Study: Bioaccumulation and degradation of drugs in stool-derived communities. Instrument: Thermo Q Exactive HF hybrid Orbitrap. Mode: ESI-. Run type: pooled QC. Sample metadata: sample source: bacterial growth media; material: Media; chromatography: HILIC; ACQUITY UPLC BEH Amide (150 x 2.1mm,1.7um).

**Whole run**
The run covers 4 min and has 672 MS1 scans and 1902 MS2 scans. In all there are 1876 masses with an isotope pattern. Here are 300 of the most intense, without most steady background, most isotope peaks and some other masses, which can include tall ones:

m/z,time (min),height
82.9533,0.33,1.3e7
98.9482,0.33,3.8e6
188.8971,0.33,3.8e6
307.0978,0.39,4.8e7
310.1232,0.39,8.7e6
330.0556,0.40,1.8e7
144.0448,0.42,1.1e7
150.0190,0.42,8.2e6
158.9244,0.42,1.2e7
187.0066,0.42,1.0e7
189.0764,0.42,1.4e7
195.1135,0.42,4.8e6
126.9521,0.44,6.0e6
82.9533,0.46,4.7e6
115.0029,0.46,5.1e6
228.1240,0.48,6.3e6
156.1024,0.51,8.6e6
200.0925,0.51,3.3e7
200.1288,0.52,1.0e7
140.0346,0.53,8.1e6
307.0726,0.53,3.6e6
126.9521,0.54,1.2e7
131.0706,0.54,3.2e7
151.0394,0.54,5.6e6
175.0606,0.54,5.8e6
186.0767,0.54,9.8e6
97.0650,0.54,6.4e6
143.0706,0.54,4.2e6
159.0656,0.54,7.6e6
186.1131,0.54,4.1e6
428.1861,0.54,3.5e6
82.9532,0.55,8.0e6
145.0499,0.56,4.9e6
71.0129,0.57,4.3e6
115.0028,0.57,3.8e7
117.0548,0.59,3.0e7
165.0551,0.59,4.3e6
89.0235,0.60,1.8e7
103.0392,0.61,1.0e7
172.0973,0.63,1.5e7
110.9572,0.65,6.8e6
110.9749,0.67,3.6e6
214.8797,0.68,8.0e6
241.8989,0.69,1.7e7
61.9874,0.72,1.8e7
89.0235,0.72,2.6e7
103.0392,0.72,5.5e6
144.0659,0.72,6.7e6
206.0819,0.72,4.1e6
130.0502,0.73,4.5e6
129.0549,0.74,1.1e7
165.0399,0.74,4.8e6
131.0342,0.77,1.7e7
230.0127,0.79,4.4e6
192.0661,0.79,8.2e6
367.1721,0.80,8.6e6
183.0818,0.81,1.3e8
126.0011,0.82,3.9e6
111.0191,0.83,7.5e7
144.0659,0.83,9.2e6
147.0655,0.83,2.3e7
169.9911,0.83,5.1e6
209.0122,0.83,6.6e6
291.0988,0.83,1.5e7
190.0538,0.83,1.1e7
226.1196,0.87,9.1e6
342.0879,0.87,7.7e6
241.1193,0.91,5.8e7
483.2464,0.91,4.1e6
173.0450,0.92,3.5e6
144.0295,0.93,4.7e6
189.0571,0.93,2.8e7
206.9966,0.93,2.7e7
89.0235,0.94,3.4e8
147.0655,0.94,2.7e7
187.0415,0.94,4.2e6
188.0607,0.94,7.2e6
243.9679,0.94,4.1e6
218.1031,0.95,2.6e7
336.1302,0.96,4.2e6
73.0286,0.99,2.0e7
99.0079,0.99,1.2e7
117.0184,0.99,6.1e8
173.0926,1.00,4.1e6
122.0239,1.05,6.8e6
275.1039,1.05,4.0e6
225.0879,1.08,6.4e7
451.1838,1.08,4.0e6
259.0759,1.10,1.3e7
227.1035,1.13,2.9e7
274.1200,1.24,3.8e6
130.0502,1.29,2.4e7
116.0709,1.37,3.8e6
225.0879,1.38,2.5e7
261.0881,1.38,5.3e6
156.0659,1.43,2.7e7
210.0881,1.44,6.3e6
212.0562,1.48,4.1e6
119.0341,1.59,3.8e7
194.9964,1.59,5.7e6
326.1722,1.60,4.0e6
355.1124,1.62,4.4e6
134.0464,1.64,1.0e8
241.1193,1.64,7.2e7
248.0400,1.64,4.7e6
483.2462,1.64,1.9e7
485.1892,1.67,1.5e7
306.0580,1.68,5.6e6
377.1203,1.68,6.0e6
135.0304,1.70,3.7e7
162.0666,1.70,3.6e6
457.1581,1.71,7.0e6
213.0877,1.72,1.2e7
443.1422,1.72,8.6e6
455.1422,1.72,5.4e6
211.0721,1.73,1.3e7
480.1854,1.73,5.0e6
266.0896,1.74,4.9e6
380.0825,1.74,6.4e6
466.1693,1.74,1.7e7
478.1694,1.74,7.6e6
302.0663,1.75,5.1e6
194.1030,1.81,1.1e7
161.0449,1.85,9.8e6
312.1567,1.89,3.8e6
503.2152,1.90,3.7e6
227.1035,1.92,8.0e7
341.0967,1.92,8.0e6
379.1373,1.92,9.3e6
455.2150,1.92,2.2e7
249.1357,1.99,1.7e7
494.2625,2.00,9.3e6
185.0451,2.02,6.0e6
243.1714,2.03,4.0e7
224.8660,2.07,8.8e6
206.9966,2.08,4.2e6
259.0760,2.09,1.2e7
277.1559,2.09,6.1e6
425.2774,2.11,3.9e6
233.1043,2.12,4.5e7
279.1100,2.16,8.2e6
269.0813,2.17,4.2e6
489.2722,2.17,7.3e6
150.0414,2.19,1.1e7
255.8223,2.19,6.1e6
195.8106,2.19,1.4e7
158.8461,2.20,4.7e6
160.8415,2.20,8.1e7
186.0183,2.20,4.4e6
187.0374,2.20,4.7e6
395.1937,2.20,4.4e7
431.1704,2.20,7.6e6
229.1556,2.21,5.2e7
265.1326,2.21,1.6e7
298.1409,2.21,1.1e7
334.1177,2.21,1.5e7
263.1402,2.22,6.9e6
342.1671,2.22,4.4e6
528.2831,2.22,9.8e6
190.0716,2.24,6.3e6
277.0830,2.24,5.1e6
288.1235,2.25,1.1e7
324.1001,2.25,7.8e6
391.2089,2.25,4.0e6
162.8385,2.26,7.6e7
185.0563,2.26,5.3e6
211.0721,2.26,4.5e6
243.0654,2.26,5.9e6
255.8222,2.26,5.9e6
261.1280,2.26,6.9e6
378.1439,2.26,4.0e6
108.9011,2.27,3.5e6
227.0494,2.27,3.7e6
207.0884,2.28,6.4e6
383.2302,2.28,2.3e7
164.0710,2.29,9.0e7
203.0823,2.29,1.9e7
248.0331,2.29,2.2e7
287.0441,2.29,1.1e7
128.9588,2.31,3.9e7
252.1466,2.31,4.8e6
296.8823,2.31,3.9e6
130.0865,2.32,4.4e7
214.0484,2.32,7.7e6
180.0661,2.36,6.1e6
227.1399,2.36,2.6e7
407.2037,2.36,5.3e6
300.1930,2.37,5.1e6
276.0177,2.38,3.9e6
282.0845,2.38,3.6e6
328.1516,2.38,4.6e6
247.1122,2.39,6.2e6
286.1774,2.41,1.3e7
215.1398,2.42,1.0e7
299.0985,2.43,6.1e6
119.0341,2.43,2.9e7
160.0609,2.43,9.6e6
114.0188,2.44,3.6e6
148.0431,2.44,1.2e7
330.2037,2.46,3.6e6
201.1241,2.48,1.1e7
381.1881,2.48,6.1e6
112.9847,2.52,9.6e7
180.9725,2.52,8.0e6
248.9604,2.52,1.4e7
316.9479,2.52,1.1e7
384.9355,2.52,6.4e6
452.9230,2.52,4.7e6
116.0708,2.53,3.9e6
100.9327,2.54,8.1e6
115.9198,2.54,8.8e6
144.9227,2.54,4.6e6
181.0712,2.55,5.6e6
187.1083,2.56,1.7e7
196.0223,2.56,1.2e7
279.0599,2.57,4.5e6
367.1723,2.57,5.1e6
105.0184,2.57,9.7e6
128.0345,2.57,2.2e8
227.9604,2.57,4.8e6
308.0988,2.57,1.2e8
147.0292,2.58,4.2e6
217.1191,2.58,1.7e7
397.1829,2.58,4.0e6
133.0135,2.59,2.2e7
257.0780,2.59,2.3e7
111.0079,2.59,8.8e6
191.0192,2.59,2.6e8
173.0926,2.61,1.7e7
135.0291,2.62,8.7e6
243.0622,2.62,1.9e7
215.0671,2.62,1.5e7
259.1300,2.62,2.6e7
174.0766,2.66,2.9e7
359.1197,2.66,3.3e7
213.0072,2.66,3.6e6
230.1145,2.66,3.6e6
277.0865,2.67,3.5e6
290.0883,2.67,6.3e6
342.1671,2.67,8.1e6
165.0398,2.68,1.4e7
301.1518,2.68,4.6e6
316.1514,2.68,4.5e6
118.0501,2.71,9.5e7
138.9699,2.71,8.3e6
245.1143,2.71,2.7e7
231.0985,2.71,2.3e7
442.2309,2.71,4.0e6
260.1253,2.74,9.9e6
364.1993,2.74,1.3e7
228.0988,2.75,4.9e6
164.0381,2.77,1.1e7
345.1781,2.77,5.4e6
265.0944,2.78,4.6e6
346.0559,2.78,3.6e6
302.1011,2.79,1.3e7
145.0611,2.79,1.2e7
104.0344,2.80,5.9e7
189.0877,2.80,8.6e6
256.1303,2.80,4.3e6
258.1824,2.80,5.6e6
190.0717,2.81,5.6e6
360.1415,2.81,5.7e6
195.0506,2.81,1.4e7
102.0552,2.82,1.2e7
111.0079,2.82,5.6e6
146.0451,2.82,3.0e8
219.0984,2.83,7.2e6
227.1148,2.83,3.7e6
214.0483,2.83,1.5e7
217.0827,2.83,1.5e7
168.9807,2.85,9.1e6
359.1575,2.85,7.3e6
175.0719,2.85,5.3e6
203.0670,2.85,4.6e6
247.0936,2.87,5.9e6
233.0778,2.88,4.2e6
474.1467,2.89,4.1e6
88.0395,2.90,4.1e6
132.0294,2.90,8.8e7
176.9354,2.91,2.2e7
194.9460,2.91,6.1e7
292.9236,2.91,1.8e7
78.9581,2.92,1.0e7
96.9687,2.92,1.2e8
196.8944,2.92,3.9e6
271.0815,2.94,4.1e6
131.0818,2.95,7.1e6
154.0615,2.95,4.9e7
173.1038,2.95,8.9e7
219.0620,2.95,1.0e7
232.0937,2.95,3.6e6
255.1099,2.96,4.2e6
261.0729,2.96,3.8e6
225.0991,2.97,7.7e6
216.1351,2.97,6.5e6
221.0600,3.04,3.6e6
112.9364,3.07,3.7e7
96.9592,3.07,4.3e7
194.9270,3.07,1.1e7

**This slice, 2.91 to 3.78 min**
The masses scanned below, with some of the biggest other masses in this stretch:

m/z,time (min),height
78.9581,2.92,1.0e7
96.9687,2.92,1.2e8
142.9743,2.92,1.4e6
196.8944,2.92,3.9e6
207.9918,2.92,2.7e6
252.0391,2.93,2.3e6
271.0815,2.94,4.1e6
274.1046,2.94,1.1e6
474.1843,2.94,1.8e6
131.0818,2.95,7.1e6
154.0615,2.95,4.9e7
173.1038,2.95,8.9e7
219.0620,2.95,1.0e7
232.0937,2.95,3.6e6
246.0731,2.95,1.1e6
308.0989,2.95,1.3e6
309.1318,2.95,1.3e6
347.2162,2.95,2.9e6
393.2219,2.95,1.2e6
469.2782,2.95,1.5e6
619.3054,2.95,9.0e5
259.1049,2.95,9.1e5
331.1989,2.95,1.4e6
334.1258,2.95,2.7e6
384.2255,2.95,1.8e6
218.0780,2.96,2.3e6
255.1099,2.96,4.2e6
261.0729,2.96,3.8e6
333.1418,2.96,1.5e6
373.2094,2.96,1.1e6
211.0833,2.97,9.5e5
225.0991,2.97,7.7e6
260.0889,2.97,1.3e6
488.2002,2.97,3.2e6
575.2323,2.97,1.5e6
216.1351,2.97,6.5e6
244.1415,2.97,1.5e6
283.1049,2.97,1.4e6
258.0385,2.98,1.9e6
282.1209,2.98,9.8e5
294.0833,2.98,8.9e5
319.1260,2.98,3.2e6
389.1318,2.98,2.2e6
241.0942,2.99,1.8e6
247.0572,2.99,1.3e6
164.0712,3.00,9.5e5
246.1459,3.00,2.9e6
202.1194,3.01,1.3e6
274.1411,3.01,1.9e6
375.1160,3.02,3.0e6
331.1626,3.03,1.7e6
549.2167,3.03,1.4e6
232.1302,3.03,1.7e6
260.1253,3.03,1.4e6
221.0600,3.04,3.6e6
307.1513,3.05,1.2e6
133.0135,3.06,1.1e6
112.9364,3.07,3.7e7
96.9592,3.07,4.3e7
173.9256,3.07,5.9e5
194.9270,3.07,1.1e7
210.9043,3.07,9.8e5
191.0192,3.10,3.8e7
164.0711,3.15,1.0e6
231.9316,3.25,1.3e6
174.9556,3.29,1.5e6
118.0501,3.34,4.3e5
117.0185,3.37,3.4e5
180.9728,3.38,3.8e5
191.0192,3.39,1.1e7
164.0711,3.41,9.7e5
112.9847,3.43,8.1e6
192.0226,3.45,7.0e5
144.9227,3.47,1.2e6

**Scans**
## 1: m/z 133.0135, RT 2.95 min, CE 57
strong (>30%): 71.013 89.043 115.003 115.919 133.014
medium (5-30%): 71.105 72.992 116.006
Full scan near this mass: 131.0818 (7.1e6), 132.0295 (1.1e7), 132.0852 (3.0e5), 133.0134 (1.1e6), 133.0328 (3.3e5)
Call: Composition C4H5O5-; not identified further. Confidence 1.00.
Assigned peaks: 71.013: C3H3O2- | 72.992: C2HO3- | 115.003: C4H3O4- | 133.014: C4H5O5- precursor

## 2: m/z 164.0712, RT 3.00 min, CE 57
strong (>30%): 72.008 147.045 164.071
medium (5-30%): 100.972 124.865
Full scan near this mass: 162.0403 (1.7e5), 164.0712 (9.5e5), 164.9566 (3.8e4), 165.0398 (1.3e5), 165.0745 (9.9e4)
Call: Composition C9H10NO2-; not identified further. Confidence 1.00.
Assigned peaks: 72.008: C2H2NO2- | 147.045: C9H7O2- | 164.071: C9H10NO2- precursor

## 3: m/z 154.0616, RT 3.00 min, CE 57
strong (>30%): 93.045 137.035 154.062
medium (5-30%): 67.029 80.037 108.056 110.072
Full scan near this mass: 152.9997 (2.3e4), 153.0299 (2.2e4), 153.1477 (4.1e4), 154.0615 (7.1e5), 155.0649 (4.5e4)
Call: [M-H]-, C6H9N3O2, NC(Cc1cnc[nH]1)C(=O)O, histidine [level 2].
Assigned peaks: 67.029: C3H3N2- | 93.045: C5H5N2- | 108.056: C5H6N3- | 110.072: C5H8N3- | 137.035: C6H5N2O2- | 154.062: C6H8N3O2- precursor

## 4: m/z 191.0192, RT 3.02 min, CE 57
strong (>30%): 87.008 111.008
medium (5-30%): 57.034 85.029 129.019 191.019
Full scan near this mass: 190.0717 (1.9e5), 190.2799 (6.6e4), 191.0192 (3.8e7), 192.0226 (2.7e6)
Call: Citric acid, C6H8O7, [M-H]-, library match (level 2). SMILES O=C(O)CC(O)(CC(=O)O)C(=O)O.
Assigned peaks: 57.034: C3H5O- | 85.029: C4H5O2- | 87.008: C3H3O3- | 111.008: C5H3O3- | 129.019: C5H5O4- | 191.019: C6H7O7- precursor

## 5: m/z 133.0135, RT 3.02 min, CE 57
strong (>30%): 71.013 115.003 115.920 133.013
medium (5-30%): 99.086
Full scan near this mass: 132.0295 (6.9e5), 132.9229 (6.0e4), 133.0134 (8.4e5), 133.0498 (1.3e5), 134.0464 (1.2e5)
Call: Composition C4H5O5-; not identified further. Confidence 0.92.
Assigned peaks: 71.013: C3H3O2- | 115.003: C4H3O4- | 133.013: C4H5O5- precursor

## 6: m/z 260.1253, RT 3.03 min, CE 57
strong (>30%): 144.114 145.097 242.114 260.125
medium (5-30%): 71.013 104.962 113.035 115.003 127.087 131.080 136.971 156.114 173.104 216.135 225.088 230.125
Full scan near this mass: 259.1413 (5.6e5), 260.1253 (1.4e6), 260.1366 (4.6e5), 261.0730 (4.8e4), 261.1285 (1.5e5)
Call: Ion C10H18N3O5-, likely [M-H]- of C10H19N3O5; structure open. Confidence 0.97.
Assigned peaks: 71.013: C3H3O2- | 113.035: C4H5N2O2- | 115.003: C4H3O4- | 127.087: C6H11N2O- | 144.114: C6H14N3O- | 145.097: C6H13N2O2- | 156.114: C7H14N3O- | 216.135: C9H18N3O3- | 225.088: C10H13N2O4- | 242.114: C10H16N3O4- | 260.125: C10H18N3O5- precursor

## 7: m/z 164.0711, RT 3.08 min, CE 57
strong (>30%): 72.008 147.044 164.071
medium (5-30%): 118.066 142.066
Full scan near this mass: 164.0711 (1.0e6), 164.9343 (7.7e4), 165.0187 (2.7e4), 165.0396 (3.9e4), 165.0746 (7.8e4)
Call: Composition C9H10NO2-; not identified further. Confidence 1.00.
Assigned peaks: 72.008: C2H2NO2- | 118.066: C8H8N- | 147.044: C9H7O2- | 164.071: C9H10NO2- precursor

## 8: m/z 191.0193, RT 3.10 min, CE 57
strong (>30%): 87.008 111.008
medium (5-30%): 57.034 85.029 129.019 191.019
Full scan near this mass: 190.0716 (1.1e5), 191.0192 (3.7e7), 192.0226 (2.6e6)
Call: [M-H]- of Citric acid (C6H8O7); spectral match. O=C(O)CC(O)(CC(=O)O)C(=O)O Isomers are not excluded.
Assigned peaks: 57.034: C3H5O- | 85.029: C4H5O2- | 87.008: C3H3O3- | 111.008: C5H3O3- | 129.019: C5H5O4- | 191.019: C6H7O7- precursor

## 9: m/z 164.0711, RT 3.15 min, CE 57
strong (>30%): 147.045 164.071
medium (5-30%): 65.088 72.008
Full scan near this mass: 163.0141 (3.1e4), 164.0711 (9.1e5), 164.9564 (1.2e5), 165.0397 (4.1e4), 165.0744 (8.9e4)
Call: Composition C9H10NO2-; not identified further. Confidence 1.00.
Assigned peaks: 72.008: C2H2NO2- | 147.045: C9H7O2- | 164.071: C9H10NO2- precursor

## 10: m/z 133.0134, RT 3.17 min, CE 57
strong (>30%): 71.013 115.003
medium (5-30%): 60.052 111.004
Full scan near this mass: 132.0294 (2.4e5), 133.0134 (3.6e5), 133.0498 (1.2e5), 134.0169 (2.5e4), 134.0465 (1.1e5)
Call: Composition C4H5O5-; not identified further. Confidence 1.00.
Assigned peaks: 71.013: C3H3O2- | 115.003: C4H3O4-

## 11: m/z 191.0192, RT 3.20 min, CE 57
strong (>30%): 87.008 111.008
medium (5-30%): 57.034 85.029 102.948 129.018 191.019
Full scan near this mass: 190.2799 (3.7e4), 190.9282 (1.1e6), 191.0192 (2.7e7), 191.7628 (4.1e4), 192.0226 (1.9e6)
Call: Putatively Citric acid (C6H8O7, [M-H]-): O=C(O)CC(O)(CC(=O)O)C(=O)O.
Assigned peaks: 57.034: C3H5O- | 85.029: C4H5O2- | 87.008: C3H3O3- | 111.008: C5H3O3- | 129.018: C5H5O4- | 191.019: C6H7O7- precursor

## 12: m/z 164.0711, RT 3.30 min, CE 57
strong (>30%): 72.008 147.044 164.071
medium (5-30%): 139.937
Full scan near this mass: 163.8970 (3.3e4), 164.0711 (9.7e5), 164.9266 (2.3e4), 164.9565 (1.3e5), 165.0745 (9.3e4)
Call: Composition C9H10NO2-; not identified further. Confidence 1.00.
Assigned peaks: 72.008: C2H2NO2- | 147.044: C9H7O2- | 164.071: C9H10NO2- precursor

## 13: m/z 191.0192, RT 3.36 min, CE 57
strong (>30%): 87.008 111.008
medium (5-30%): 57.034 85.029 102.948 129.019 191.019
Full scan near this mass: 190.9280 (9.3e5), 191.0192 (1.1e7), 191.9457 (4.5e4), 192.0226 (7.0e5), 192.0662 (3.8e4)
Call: Putatively Citric acid (C6H8O7, [M-H]-): O=C(O)CC(O)(CC(=O)O)C(=O)O.
Assigned peaks: 57.034: C3H5O- | 85.029: C4H5O2- | 87.008: C3H3O3- | 111.008: C5H3O3- | 129.019: C5H5O4- | 191.019: C6H7O7- precursor

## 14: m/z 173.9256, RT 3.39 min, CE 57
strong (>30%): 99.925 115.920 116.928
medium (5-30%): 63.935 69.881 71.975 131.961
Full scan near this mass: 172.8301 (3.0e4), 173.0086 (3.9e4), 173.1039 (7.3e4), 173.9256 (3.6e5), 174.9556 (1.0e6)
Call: Reads as metal adduct ion. Confidence 0.86.

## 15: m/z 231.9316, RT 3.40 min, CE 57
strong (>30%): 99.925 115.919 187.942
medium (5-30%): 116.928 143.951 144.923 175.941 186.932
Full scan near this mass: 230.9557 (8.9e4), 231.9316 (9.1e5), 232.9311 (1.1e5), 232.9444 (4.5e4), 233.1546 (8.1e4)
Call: Reads as inorganic or metal-containing ion. Confidence 0.80.

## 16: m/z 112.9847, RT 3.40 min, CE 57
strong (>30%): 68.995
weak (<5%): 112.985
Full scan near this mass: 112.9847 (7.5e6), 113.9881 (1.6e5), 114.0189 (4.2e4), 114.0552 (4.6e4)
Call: [M-H]- of C2HF3O2, probably Trifluoroacetic acid, O=C(O)C(F)(F)F. Confidence 0.77.
Assigned peaks: 68.995: CF3- | 112.985: C2F3O2- precursor
Candidates for C2HF3O2 [M-H]-, with the chance of each: Trifluoroacetic acid, O=C(O)C(F)(F)F 0.77 | something else 0.23

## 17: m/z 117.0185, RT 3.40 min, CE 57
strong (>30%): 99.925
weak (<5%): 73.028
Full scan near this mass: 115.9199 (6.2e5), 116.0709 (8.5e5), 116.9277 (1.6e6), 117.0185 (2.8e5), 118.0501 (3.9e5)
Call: Composition C4H5O4-; not identified further. The spectrum may be mixed.

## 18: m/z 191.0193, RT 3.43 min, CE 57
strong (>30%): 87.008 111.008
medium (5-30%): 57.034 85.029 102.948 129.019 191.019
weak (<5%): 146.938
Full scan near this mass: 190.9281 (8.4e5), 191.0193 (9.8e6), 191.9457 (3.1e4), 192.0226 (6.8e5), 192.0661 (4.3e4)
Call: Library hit: Citric acid; C6H8O7; [M-H]-; O=C(O)CC(O)(CC(=O)O)C(=O)O.
Assigned peaks: 57.034: C3H5O- | 85.029: C4H5O2- | 87.008: C3H3O3- | 111.008: C5H3O3- | 129.019: C5H5O4- | 191.019: C6H7O7- precursor

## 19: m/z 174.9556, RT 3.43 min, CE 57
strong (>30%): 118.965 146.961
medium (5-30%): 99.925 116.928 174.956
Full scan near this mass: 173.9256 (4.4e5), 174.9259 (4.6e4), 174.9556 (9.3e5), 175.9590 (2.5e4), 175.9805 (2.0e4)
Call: Reads as calcium adduct ion (CaC3H3O6-). Confidence 0.89.

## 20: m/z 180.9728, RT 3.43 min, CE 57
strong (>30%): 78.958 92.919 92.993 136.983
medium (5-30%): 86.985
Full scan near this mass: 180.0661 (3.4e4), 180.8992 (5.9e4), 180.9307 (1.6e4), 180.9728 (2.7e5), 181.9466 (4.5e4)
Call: Reads as inorganic or metal-containing ion. Confidence 0.65.

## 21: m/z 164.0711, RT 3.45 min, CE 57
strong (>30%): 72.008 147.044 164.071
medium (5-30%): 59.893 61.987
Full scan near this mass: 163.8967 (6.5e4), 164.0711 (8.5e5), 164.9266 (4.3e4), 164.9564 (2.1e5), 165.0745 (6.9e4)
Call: Composition C9H10NO2-; not identified further. Confidence 1.00.
Assigned peaks: 72.008: C2H2NO2- | 147.044: C9H7O2- | 164.071: C9H10NO2- precursor

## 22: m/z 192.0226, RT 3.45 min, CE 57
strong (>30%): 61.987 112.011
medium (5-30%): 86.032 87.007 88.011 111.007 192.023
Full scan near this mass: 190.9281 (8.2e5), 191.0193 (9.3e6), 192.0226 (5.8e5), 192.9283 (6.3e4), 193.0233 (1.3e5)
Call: Composition C6H7O7-; not identified further. The selected precursor is its M+1 isotope peak.

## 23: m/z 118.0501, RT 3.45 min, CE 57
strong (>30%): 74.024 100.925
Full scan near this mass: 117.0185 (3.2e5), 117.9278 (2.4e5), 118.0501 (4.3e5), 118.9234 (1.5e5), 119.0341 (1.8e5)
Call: Composition C4H8NO3-; not identified further. This scan alone may not settle the call.

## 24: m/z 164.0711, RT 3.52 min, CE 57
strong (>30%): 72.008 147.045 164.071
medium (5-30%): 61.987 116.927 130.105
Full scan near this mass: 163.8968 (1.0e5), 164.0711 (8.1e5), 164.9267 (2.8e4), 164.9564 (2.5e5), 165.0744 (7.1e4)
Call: Composition C9H10NO2-; not identified further. Confidence 0.98. Class: Carboxylic acids and derivatives.
Assigned peaks: 72.008: C2H2NO2- | 147.045: C9H7O2- | 164.071: C9H10NO2- precursor

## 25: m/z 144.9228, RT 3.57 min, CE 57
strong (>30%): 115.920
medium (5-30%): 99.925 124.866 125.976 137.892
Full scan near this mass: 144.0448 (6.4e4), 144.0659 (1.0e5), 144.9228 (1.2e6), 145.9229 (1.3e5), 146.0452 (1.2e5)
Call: Reads as inorganic or metal-containing ion. Confidence 0.65.

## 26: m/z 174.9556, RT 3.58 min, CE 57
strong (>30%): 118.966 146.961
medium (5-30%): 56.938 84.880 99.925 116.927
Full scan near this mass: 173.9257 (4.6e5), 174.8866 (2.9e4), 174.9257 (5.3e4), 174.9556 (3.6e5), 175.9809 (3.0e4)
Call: Reads as inorganic or metal-containing ion. Confidence 0.80.

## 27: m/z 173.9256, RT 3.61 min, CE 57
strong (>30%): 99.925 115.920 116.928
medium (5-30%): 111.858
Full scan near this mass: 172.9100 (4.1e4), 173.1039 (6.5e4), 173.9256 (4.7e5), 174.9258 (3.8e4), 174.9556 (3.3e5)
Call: Reads as metal adduct ion. Confidence 0.86.

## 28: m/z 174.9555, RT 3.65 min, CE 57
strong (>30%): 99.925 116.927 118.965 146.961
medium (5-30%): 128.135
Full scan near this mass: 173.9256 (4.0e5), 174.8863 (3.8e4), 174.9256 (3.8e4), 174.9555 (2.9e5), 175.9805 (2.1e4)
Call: Reads as inorganic or metal-containing ion. Confidence 0.80.

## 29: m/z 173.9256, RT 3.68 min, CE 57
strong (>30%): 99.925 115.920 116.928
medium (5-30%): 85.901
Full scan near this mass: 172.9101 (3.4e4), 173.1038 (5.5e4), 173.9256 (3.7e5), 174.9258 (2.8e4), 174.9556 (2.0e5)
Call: Reads as metal adduct ion. Confidence 0.86.

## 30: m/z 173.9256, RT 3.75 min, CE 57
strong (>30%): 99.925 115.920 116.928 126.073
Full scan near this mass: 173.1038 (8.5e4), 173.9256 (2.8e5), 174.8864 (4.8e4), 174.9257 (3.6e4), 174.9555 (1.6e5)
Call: Reads as metal adduct ion. Confidence 0.86.

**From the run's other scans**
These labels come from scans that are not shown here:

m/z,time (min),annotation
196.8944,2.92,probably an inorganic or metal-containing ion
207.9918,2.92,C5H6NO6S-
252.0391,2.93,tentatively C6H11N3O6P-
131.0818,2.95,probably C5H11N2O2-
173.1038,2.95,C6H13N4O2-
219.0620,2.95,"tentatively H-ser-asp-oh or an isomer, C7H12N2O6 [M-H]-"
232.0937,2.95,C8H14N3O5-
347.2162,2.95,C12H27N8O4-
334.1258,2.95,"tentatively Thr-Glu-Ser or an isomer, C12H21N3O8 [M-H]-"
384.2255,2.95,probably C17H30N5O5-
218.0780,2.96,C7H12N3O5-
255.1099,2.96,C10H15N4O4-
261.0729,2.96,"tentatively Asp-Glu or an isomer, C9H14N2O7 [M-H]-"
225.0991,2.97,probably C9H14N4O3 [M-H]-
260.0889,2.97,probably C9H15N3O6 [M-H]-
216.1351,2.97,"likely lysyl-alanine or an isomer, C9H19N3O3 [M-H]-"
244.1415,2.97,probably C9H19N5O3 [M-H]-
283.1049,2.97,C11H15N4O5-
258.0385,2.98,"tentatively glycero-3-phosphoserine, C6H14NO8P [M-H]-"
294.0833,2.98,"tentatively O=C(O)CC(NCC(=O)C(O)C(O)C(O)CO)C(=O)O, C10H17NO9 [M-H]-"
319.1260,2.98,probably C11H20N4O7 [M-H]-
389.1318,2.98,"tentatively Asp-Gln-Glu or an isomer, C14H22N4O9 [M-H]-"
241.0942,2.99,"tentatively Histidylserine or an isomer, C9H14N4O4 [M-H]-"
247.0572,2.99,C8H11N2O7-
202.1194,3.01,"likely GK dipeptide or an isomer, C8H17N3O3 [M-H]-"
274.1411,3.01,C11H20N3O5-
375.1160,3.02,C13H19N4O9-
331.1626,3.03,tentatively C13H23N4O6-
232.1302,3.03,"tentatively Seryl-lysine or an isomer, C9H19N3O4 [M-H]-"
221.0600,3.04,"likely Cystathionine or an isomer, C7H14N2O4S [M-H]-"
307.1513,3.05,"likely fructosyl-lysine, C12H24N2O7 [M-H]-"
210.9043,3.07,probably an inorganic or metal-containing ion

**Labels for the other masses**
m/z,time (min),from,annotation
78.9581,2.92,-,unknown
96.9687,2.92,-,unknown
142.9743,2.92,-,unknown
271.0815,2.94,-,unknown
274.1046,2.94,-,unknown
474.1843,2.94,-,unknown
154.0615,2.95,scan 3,"putatively histidine, C6H9N3O2 [M-H]-"
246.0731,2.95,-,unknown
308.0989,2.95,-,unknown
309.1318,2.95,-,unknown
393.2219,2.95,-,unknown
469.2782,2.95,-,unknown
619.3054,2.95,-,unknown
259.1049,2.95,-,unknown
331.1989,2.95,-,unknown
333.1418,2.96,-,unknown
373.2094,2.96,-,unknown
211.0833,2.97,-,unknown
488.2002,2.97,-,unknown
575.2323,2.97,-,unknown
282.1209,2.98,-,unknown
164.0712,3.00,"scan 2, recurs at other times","C9H10NO2- (perhaps background, or a peak's tail)"
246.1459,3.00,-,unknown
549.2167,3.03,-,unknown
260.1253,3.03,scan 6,probably C10H19N3O5 [M-H]-
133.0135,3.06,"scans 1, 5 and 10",C4H5O5-
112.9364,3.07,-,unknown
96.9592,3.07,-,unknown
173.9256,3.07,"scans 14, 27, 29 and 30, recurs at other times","probably a metal adduct ion (perhaps background, or a peak's tail)"
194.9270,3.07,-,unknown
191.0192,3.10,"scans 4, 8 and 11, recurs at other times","putatively Citric acid, C6H8O7 [M-H]- (perhaps background, or a peak's tail)"
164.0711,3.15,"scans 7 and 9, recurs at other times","C9H10NO2- (perhaps background, or a peak's tail)"
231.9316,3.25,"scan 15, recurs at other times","probably an inorganic or metal-containing ion (perhaps background, or a peak's tail)"
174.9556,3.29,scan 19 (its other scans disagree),probably a calcium adduct ion
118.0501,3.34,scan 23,probably C4H8NO3-
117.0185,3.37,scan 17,probably C4H5O4- (the spectrum may be mixed)
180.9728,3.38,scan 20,probably an inorganic or metal-containing ion
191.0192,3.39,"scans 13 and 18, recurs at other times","putatively Citric acid, C6H8O7 [M-H]- (perhaps background, or a peak's tail)"
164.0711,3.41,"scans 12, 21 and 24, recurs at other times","C9H10NO2- (perhaps background, or a peak's tail)"
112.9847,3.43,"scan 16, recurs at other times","likely Trifluoroacetic acid, C2HF3O2 [M-H]-, usually a lab contaminant (perhaps background, or a peak's tail)"
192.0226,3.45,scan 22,perhaps an isotope peak of C6H7O7-
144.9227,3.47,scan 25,probably an inorganic or metal-containing ion